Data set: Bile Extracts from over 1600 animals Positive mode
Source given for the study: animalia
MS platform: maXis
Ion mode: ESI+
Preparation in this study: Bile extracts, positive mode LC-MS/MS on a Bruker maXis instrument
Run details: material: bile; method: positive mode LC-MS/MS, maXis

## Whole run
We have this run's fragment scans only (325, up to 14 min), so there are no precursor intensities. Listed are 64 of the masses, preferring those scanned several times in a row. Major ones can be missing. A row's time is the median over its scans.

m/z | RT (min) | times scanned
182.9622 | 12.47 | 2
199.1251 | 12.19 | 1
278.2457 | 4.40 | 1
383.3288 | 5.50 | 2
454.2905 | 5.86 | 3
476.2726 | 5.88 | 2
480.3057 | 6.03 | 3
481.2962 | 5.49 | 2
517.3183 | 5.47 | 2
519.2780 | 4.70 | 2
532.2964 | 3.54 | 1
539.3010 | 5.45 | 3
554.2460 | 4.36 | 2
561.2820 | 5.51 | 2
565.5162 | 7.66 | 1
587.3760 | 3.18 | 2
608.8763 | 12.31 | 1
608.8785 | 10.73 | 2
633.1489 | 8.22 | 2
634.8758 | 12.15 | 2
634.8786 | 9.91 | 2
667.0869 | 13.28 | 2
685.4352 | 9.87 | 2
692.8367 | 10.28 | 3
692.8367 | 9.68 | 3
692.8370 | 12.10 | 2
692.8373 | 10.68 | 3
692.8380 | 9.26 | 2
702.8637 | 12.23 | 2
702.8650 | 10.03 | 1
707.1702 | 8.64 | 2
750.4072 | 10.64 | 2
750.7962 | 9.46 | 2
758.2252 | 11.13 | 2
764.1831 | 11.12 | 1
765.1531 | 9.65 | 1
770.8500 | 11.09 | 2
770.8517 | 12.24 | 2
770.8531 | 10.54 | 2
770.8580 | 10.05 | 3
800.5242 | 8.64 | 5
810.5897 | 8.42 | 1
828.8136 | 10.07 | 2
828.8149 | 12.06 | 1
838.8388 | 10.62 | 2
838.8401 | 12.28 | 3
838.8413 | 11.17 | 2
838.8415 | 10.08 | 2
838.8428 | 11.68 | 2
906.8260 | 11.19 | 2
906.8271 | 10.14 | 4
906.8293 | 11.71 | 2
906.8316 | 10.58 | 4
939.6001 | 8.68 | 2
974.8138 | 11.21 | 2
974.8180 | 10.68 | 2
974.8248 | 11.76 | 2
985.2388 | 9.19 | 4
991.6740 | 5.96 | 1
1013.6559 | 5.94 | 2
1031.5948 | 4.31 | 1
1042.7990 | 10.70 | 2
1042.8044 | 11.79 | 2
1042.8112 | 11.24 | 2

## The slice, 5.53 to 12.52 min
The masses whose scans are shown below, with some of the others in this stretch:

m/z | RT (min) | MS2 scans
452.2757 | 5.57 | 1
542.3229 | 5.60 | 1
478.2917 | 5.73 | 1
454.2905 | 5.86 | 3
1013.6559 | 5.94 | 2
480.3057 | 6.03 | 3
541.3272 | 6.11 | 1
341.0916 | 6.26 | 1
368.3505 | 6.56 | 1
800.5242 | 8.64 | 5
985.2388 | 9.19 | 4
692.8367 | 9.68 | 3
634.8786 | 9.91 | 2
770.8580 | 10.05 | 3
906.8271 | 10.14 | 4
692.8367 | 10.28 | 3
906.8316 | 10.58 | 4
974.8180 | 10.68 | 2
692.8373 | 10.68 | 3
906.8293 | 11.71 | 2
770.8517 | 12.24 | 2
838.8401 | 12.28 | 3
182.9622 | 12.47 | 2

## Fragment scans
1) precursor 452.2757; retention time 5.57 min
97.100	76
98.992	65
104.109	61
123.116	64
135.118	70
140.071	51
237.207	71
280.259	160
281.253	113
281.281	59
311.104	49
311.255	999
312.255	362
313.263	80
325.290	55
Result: lysophosphatidylethanolamine; LPE 16:1; C21H42NO7P; [M+H]+.
Peak formulas, by exact mass:
- 97.100 = C7H13+
- 123.116 = C9H15+
- 135.118 = C10H15+
- 140.071 = C7H10NO2+
- 281.281 = C19H37O+
- 311.255 = C19H35O3+
- 312.255 = C18H34NO3+

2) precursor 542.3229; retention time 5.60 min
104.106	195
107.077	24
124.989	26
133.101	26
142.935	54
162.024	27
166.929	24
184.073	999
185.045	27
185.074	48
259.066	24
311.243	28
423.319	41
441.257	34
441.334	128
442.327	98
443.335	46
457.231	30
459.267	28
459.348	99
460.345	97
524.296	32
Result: Level 3: LPC 20:5 | C28H48NO7P | [M+H]+. The chain is known only by its carbons and double bonds.
Peak formulas, by exact mass:
- 104.106 = C5H14NO+
- 184.073 = C5H15NO4P+
- 460.345 = C28H46NO4+ loss of H3O3P

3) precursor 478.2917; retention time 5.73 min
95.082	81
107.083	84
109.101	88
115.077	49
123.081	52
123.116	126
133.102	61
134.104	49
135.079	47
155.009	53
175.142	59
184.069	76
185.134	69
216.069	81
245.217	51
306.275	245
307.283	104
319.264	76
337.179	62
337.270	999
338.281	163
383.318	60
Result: Ion formula C23H45NO7P+; adduct and structure open. Confidence 0.99. Likely class: Glycerophospholipids.
Peak formulas, by exact mass:
- 109.101 = C8H13+
- 123.081 = C8H11O+
- 123.116 = C9H15+
- 133.102 = C10H13+
- 135.079 = C9H11O+
- 155.009 = C3H8O5P+
- 319.264 = C21H35O2+
- 337.179 = C15H30O6P+
- 337.270 = C21H37O3+
- 338.281 = C17H41NO3P+
- 383.318 = C23H43O4+ loss of H2NO3P

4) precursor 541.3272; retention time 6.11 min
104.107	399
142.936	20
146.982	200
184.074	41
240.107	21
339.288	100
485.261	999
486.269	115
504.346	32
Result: Ion formula C27H51NaO7P+; adduct and structure open. Another ion of the same compound would help confirm this. Confidence 0.92.
Peak formulas, by exact mass:
- 146.982 = C2H5NaO4P+
- 485.261 = C23H43NaO7P+ loss of C4H8

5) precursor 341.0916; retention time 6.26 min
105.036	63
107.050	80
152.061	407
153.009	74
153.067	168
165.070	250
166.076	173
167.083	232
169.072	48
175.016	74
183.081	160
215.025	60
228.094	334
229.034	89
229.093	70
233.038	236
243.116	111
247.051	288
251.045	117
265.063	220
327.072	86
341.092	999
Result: Tentatively (4-methylphenyl) diphenyl phosphate, Cc1ccc(OP(=O)(Oc2ccccc2)Oc2ccccc2)cc1 or a related isomer (C19H17O4P, [M+H]+). Confidence 0.51.
Possible structures for C19H17O4P [M+H]+ (probability):
- (4-methylphenyl) diphenyl phosphate, Cc1ccc(OP(=O)(Oc2ccccc2)Oc2ccccc2)cc1: 0.30
- Diphenylcresyl phosphate, Cc1ccccc1OP(=O)(Oc1ccccc1)Oc1ccccc1: 0.27
- not listed: 0.43
Peak formulas, by exact mass:
- 107.050 = C7H7O+
- 165.070 = C13H9+
- 175.016 = C6H8O4P+
- 183.081 = C13H11O+
- 243.116 = C19H15+ loss of H3PO4
- 247.051 = C13H12O3P+ loss of C6H6O
- 251.045 = C12H12O4P+ loss of C7H6
- 265.063 = C13H14O4P+ loss of C6H4
- 341.092 = C19H18O4P+ (precursor)

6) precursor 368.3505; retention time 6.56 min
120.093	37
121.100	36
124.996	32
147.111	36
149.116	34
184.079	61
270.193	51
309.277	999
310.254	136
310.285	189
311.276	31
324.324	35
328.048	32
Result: Ion formula C23H46NO2+; adduct and structure open. Confidence 0.99.
Peak formulas, by exact mass:
- 309.277 = C20H37O2+ loss of C3H9N

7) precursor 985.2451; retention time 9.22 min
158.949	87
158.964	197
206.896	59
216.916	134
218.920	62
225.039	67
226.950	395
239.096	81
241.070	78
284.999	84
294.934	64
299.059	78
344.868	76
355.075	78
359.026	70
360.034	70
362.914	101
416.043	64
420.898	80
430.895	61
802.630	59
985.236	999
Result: Likely siloxane background ion. A better scan would help confirm this. Confidence 0.93.

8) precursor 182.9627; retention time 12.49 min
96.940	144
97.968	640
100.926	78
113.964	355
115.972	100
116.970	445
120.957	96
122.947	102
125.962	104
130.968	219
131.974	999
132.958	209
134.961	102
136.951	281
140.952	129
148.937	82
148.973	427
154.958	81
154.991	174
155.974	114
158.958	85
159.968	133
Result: Precursor loses C2H2O to 140.952, CH4S to 134.961. No formula scored well. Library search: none.

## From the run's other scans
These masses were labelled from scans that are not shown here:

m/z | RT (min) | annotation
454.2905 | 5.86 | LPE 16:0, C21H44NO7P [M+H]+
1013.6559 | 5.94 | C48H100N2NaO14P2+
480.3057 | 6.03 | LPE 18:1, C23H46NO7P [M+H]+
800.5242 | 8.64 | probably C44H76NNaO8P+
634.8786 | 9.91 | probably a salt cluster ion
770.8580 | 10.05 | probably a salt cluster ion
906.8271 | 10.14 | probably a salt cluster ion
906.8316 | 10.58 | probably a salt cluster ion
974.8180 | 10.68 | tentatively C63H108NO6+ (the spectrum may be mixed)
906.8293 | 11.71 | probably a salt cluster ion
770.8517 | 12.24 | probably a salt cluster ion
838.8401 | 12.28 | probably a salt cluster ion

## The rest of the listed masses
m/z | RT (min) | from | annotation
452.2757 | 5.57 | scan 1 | LPE 16:1, C21H42NO7P [M+H]+
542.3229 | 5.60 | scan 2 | LPC 20:5, C28H48NO7P [M+H]+
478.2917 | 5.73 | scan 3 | C23H45NO7P+
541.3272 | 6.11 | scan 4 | probably C27H51NaO7P+
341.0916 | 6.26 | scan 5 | tentatively (4-methylphenyl) diphenyl phosphate or an isomer, C19H17O4P [M+H]+, usually a lab contaminant
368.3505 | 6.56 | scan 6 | C23H46NO2+
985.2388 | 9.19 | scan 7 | probably a siloxane background ion
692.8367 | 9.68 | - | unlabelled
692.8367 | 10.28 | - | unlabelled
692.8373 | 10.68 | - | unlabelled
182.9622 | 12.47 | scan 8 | unlabelled